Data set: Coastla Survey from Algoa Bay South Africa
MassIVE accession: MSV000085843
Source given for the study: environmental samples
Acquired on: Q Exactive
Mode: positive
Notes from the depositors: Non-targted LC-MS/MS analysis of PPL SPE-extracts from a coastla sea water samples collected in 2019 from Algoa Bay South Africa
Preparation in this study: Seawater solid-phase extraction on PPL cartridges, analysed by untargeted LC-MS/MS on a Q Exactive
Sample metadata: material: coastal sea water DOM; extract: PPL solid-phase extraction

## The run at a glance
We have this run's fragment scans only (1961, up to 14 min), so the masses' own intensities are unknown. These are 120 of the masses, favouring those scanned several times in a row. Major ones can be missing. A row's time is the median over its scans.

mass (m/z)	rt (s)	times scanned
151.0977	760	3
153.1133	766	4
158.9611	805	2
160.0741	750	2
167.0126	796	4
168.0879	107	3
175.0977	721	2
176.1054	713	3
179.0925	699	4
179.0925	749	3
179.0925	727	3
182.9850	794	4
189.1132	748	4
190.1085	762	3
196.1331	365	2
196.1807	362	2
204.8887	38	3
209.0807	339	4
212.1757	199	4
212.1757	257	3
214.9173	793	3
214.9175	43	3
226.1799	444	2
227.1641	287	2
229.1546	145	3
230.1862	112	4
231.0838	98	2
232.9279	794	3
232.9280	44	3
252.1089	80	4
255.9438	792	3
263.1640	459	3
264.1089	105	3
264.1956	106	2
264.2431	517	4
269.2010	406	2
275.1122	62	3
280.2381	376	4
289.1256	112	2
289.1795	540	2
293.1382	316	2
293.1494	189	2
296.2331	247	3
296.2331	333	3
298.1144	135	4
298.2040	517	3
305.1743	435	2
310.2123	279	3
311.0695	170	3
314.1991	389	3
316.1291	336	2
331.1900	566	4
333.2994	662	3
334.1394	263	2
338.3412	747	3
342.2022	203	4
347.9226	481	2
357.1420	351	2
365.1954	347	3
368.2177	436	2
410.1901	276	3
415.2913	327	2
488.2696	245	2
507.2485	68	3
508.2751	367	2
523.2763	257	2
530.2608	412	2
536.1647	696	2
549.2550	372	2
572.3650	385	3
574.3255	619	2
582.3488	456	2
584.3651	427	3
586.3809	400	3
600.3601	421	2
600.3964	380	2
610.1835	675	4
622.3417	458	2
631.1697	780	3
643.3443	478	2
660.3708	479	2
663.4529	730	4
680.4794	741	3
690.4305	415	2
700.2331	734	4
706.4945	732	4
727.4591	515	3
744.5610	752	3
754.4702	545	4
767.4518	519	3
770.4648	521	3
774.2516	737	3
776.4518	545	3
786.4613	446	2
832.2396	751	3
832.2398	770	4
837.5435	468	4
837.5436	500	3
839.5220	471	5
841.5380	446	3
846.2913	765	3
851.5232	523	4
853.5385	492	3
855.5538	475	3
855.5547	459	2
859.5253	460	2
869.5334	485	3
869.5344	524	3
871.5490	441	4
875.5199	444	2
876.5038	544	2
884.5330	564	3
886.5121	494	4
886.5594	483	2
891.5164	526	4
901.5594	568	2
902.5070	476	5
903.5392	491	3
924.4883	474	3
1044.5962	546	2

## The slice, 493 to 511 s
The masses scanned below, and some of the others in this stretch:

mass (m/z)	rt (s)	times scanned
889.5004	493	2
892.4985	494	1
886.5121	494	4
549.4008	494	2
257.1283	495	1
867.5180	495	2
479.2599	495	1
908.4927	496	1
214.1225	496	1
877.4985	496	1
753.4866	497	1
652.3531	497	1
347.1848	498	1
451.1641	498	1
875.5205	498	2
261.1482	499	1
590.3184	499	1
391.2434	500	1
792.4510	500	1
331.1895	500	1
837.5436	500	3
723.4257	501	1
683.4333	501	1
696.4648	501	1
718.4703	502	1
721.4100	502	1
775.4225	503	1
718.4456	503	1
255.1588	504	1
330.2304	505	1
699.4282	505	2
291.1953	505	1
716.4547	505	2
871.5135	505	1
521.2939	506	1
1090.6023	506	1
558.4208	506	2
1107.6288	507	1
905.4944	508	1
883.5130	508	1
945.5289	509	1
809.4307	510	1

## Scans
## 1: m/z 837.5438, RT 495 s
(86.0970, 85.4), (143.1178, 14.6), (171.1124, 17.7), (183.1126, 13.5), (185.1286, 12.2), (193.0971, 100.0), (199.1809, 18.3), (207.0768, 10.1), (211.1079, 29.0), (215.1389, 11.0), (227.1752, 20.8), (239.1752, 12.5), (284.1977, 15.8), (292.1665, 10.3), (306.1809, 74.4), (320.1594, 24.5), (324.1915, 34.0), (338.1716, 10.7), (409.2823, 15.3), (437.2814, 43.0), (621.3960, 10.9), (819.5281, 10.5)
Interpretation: Low-mass fragments fit 143.1178 C7H15N2O+, 86.0970 C5H12N+.

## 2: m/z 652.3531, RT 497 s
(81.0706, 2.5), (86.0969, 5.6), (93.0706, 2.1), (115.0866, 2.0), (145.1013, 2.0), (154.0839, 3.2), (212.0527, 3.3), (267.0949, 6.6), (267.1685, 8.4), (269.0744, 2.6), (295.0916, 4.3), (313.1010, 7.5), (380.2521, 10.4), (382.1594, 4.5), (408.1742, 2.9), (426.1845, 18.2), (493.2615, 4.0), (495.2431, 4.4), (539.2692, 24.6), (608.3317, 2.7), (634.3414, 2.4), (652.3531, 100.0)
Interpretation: Tentative composition C29H51N5NaO10+. Estimated probability 0.60.
Peaks: 81.0706: C6H9+ | 86.0969: C5H12N+ | 93.0706: C7H9+ | 115.0866: C5H11N2O+ | 145.1013: C11H13+ | 154.0839: C6H13NNaO2+ | 267.1685: C12H24N2NaO3+ | 382.1594: C15H25N3NaO7+ | 495.2431: C21H36N4NaO8+ | 539.2692: C23H40N4NaO9+ | 652.3531: C29H51N5NaO10+ (precursor)

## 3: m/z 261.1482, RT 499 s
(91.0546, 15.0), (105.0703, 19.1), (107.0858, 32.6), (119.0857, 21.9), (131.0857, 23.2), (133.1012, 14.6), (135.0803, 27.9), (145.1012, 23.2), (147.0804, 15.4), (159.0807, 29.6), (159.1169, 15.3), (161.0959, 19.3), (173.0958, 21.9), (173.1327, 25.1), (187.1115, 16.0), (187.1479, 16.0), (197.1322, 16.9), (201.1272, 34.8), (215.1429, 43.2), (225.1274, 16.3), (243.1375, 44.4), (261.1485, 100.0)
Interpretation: Ion formula C16H21O3+; adduct and structure open. Estimated probability 1.00.
Peaks: 91.0546: C7H7+ | 105.0703: C8H9+ | 107.0858: C8H11+ | 119.0857: C9H11+ | 131.0857: C10H11+ | 133.1012: C10H13+ | 135.0803: C9H11O+ | 145.1012: C11H13+ | 147.0804: C10H11O+ | 159.0807: C11H11O+ | 159.1169: C12H15+ | 161.0959: C11H13O+ | 173.0958: C12H13O+ (C4H8O2 lost) | 173.1327: C13H17+ (C3H4O3 lost) | 187.1115: C13H15O+ (C3H6O2 lost) | 187.1479: C14H19+ (C2H2O3 lost) | 197.1322: C15H17+ (CH2O2 + H2O lost) | 201.1272: C14H17O+ (C2H4O2 lost) | 215.1429: C15H19O+ (CH2O2 lost) | 225.1274: C16H17O+ (2 H2O lost) | 261.1485: C16H21O3+ (precursor)
Chance of each structure: CC1=CCCC2=CC(C)(OC2=O)C(C)(C)C=CC1=O as [M+H]+ (0.04) | 7-oxobrefeldin A, CC1CCCC=CC2CC(=O)CC2C(O)C=CC(=O)O1 as [M+H-H2O]+ (0.04) | CC1=C2C3=C(C)C(=O)OC3(C)CCC(C)C2CC1=O as [M+H]+ (0.03) | not listed (0.89)

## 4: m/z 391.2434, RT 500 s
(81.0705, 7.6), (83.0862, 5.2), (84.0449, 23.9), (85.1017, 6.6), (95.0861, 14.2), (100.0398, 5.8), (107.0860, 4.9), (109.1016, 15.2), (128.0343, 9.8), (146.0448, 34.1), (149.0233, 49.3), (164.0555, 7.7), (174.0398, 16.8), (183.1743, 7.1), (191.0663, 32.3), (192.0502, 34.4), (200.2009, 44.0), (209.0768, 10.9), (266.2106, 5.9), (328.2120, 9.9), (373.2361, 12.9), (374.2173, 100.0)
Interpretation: Tentative composition C18H35N2O7+. Estimated probability 0.84.
Peaks: 81.0705: C6H9+ | 83.0862: C6H11+ | 84.0449: C4H6NO+ | 85.1017: C6H13+ | 95.0861: C7H11+ | 100.0398: C4H6NO2+ | 107.0860: C8H11+ | 109.1016: C8H13+ | 128.0343: C5H6NO3+ | 146.0448: C5H8NO4+ | 149.0233: C8H5O3+ | 164.0555: C5H10NO5+ | 174.0398: C6H8NO5+ | 183.1743: C12H23O+ | 191.0663: C6H11N2O5+ | 192.0502: C6H10NO6+ | 200.2009: C12H26NO+ | 209.0768: C6H13N2O6+ | 328.2120: C17H30NO5+ (CH5NO2 lost) | 374.2173: C18H32NO7+ (NH3 lost)

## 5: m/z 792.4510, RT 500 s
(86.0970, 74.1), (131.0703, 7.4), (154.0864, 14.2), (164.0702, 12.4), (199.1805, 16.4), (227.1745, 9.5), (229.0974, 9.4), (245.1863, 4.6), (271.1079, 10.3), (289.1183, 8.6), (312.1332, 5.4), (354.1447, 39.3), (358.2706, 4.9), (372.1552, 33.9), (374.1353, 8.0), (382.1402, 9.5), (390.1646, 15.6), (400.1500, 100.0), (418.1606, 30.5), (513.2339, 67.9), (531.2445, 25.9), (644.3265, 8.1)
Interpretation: Low-mass fragments fit 154.0864 C8H12NO2+, 131.0703 C6H11O3+, 86.0970 C5H12N+.

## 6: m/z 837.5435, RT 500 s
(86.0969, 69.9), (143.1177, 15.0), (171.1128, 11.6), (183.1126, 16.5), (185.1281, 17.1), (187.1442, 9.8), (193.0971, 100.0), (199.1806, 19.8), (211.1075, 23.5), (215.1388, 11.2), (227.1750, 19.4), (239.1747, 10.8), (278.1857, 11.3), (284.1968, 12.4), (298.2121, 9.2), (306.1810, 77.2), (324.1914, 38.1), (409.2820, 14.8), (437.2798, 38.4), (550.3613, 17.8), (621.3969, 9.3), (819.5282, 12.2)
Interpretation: Low-mass fragments fit 86.0969 C5H12N+.

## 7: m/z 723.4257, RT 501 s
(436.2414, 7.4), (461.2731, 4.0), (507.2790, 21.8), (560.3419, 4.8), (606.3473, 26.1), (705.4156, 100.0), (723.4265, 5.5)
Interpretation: Precursor loses H2O to 705.4156. Formula candidates: C38H65N2O7P2+, score 0.21.

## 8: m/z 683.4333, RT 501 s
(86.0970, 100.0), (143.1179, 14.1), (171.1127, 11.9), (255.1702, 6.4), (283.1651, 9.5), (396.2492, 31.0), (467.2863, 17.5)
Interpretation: Low-mass fragments fit 143.1179 C7H15N2O+, 86.0970 C5H12N+. Formula candidates: C33H59N6O9+, score 0.10.

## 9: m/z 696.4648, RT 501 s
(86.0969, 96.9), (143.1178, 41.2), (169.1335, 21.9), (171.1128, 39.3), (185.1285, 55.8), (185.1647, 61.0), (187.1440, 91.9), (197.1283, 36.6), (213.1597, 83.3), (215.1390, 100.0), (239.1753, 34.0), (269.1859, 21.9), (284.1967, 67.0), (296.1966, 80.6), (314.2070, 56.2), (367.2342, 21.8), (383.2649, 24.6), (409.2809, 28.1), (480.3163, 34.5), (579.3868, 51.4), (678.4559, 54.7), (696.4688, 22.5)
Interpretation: Tentative composition C34H62N7O8+. Estimated probability 0.85. Likely class: Carboxylic acids and derivatives.
Peaks: 86.0969: C5H12N+ | 143.1178: C7H15N2O+ | 169.1335: C9H17N2O+ | 171.1128: C8H15N2O2+ | 185.1285: C9H17N2O2+ | 185.1647: C10H21N2O+ | 187.1440: C9H19N2O2+ | 197.1283: C10H17N2O2+ | 213.1597: C11H21N2O2+ | 215.1390: C10H19N2O3+ | 239.1753: C13H23N2O2+ | 269.1859: C14H25N2O3+ | 284.1967: C14H26N3O3+ | 579.3868: C29H51N6O6+ | 678.4559: C34H60N7O7+ (H2O lost) | 696.4688: C34H62N7O8+ (precursor)
Chance of each structure for C34H61N7O8 [M+H]+: CCC(C)C1NC(=O)C(C(O)C(C)C)NC(=O)C(C)N(C)C(=O)C(C)N(C)C(=O)C(CC(C)C)NC(=O)C(C)N(C)C(=O)C(C)N(C)C1=O (0.20) | CCC(C)C1NC(=O)C(C(O)C(C)C)NC(=O)C(C)N(C)C(=O)C(C)N(C)C(=O)C(C)NC(=O)C(CC(C)C)N(C)C(=O)C(C)N(C)C1=O (0.15) | CCC(C)C1NC(=O)C(CO)NC(=O)C(C)N(C)C(=O)C(C)N(C)C(=O)C(CC(C)C)NC(=O)C(CC(C)C)N(C)C(=O)C(C)N(C)C1=O (0.11) | CC(C)CC1NC(=O)C(CC(C)C)N(C)C(=O)C(C)N(C)C(=O)C(C)NC(=O)C(C(O)C(C)C)NC(=O)C(C)N(C)C(=O)C(C)N(C)C1=O (0.04) | not listed (0.50)

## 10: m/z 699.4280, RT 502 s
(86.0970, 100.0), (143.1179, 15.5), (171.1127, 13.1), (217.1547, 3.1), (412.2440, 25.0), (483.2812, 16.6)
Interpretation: Low-mass fragments fit 143.1179 C7H15N2O+, 86.0970 C5H12N+.

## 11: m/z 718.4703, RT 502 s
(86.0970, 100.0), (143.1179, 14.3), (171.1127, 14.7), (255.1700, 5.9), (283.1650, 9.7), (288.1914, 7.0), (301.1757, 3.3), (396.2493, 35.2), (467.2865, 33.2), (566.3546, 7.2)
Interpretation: Low-mass fragments fit 143.1179 C7H15N2O+, 86.0970 C5H12N+.

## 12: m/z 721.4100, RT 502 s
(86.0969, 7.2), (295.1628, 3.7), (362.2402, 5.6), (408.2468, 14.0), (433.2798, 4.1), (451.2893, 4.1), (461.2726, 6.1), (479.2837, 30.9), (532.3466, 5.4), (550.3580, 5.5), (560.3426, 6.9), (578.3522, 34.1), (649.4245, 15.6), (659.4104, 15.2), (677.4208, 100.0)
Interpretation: Precursor loses CO2 to 677.4208. Low-mass fragments fit 86.0969 C5H12N+.

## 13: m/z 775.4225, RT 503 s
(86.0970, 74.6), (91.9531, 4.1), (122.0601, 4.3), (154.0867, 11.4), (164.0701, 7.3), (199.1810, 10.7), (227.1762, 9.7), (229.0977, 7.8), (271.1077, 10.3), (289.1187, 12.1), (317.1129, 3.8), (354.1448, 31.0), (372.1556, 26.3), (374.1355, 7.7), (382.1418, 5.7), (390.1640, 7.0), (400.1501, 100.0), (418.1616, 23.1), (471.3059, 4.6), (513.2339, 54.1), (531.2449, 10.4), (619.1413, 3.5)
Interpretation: Low-mass fragments fit 154.0867 C8H12NO2+, 86.0970 C5H12N+.

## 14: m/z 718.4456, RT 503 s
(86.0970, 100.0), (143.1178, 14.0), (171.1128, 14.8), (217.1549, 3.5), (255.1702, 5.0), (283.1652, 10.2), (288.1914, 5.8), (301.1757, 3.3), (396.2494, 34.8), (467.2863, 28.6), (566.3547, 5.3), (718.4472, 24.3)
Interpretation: Tentative composition C34H61N7NaO8+. This ion alone may not settle the call. Estimated probability 0.79.
Peaks: 86.0970: C5H12N+ | 143.1178: C7H15N2O+ | 171.1128: C8H15N2O2+ | 255.1702: C13H23N2O3+ | 288.1914: C12H23N7Na+ | 718.4472: C34H61N7NaO8+ (precursor)

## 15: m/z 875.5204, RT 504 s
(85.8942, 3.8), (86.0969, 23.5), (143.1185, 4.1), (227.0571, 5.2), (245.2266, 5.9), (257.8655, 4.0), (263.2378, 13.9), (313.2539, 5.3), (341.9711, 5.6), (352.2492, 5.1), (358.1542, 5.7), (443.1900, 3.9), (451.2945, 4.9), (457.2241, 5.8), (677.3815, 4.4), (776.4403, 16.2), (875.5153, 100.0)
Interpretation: Low-mass fragments fit 143.1185 C7H15N2O+, 86.0969 C5H12N+.

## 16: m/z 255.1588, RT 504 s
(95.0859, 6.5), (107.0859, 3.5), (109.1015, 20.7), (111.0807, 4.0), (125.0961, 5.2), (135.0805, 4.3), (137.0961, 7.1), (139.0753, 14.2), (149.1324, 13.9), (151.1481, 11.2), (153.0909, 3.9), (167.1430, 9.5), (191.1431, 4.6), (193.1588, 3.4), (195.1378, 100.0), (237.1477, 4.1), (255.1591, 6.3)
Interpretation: Ion formula C14H23O4+; adduct and structure open. Estimated probability 0.99.
Peaks: 95.0859: C7H11+ | 109.1015: C8H13+ | 125.0961: C8H13O+ | 135.0805: C9H11O+ | 137.0961: C9H13O+ | 139.0753: C8H11O2+ | 149.1324: C11H17+ | 151.1481: C11H19+ | 167.1430: C11H19O+ (C3H4O3 lost) | 191.1431: C13H19O+ (CH2O2 + H2O lost) | 195.1378: C12H19O2+ (C2H4O2 lost) | 255.1591: C14H23O4+ (precursor)

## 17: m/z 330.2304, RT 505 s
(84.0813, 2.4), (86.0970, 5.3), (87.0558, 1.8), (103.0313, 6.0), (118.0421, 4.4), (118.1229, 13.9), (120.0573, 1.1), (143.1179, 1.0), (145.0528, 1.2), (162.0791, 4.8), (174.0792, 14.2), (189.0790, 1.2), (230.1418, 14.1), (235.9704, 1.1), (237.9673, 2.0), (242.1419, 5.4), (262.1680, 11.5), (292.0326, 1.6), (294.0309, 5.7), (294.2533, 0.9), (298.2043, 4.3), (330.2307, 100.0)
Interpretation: Precursor loses CH4O to 298.2043, C5H8 to 262.1680. Low-mass fragments fit 143.1179 C7H15N2O+, 118.1229 C6H16NO+, 87.0558 C3H7N2O+, 86.0970 C5H12N+, 84.0813 C5H10N+. Formula candidates: C16H33N3O2P+, score 0.33.

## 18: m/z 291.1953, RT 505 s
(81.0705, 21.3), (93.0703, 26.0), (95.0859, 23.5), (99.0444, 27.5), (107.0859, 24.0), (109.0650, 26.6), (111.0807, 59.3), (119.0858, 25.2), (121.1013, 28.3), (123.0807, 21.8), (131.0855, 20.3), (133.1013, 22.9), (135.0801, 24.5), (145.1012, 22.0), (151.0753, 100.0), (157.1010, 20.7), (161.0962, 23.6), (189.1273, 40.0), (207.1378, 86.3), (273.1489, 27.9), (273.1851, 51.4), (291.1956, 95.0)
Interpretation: Ion formula C18H27O3+; adduct and structure open. Estimated probability 0.99.
Peaks: 81.0705: C6H9+ | 93.0703: C7H9+ | 95.0859: C7H11+ | 99.0444: C5H7O2+ | 107.0859: C8H11+ | 109.0650: C7H9O+ | 111.0807: C7H11O+ | 119.0858: C9H11+ | 121.1013: C9H13+ | 123.0807: C8H11O+ | 131.0855: C10H11+ | 133.1013: C10H13+ | 135.0801: C9H11O+ | 145.1012: C11H13+ | 151.0753: C9H11O2+ | 157.1010: C12H13+ | 161.0962: C11H13O+ | 189.1273: C13H17O+ | 207.1378: C13H19O2+ (C5H8O lost) | 273.1851: C18H25O2+ (H2O lost) | 291.1956: C18H27O3+ (precursor)

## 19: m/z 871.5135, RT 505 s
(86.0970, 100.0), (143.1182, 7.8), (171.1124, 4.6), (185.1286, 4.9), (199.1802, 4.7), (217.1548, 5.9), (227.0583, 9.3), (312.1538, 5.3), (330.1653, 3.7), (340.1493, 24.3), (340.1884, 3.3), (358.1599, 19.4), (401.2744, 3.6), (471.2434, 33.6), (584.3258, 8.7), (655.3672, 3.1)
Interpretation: Low-mass fragments fit 143.1182 C7H15N2O+, 86.0970 C5H12N+.

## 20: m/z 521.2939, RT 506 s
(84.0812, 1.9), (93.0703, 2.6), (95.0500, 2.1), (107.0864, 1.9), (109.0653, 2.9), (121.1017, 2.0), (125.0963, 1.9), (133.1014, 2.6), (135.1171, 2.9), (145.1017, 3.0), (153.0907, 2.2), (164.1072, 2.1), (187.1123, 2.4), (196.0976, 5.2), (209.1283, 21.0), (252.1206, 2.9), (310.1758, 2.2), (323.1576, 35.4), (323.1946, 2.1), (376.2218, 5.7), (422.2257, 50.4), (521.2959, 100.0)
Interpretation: Low-mass fragments fit 145.1017 C11H13+, 135.1171 C10H15+, 133.1014 C10H13+, 109.0653 C7H9O+, 93.0703 C7H9+.

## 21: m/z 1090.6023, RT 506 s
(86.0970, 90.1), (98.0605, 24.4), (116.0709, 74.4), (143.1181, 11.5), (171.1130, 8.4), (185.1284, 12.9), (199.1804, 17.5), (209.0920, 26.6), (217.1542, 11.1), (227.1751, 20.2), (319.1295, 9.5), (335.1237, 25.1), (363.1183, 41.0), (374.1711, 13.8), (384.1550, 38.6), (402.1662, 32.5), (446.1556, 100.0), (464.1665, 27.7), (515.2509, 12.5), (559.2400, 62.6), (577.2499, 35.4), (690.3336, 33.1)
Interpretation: Low-mass fragments fit 171.1130 C8H15N2O2+, 143.1181 C7H15N2O+, 116.0709 C5H10NO2+, 98.0605 C5H8NO+, 86.0970 C5H12N+.

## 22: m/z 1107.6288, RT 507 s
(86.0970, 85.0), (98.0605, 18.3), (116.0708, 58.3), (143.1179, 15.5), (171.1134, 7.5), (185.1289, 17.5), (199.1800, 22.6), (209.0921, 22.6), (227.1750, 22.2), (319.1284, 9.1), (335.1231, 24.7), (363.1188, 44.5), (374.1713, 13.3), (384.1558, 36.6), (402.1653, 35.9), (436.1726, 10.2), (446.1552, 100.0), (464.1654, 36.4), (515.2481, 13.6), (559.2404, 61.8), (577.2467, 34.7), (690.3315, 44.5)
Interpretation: Low-mass fragments fit 171.1134 C8H15N2O2+, 143.1179 C7H15N2O+, 116.0708 C5H10NO2+, 98.0605 C5H8NO+, 86.0970 C5H12N+.

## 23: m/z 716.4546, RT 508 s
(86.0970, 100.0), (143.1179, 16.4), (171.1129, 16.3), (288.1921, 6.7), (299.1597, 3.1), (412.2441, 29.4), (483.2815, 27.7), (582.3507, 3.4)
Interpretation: Low-mass fragments fit 143.1179 C7H15N2O+, 86.0970 C5H12N+.

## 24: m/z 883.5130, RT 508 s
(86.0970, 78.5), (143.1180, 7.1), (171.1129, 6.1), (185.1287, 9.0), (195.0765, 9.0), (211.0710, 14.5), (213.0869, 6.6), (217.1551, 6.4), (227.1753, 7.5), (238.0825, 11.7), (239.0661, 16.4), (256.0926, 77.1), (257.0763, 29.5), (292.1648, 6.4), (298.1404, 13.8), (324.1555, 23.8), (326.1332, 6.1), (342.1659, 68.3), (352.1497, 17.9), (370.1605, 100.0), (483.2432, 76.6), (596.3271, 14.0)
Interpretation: Low-mass fragments fit 171.1129 C8H15N2O2+, 143.1180 C7H15N2O+, 86.0970 C5H12N+.

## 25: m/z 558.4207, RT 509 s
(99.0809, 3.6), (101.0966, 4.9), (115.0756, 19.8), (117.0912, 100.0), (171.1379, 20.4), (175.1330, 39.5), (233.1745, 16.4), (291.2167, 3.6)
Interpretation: Tentatively PPG (9), CC(O)COC(C)COC(C)COC(C)COC(C)COC(C)COC(C)COC(C)COC(C)CO (C27H56O10, [M+NH4]+). Estimated probability 0.66. Likely class: Organooxygen compounds.
Peaks: 101.0966: C6H13O+ | 115.0756: C6H11O2+ | 117.0912: C6H13O2+ | 171.1379: C10H19O2+ | 175.1330: C9H19O3+ | 233.1745: C12H25O4+
Chance of each structure for C27H56O10 [M+NH4]+: PPG (9), CC(O)COC(C)COC(C)COC(C)COC(C)COC(C)COC(C)COC(C)COC(C)CO (0.66) | not listed (0.34)

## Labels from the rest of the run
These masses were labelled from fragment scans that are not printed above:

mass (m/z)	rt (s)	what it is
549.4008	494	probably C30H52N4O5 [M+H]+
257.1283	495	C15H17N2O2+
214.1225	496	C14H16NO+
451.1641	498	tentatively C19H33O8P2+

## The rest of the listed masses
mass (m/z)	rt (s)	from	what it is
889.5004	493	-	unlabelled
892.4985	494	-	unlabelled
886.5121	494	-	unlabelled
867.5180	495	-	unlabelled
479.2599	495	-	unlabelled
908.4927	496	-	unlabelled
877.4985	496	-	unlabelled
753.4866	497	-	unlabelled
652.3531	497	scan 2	tentatively C29H51N5NaO10+
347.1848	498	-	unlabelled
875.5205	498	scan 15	unlabelled
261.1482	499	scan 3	C16H21O3+
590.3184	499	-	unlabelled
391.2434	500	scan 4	tentatively C18H35N2O7+
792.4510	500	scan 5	unlabelled
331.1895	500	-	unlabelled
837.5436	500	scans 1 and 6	unlabelled
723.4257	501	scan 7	unlabelled
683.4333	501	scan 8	unlabelled
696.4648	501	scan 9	tentatively C34H62N7O8+
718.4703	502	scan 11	unlabelled
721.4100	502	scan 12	unlabelled
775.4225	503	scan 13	unlabelled
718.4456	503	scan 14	tentatively C34H61N7NaO8+
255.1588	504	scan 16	C14H23O4+
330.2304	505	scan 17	unlabelled
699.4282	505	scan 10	unlabelled
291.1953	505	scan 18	C18H27O3+
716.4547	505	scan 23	unlabelled
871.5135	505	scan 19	unlabelled
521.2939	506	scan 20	unlabelled
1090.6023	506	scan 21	unlabelled
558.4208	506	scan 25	tentatively PPG (9), C27H56O10 [M+NH4]+, usually a lab contaminant
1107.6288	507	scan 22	unlabelled
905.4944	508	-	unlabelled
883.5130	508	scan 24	unlabelled
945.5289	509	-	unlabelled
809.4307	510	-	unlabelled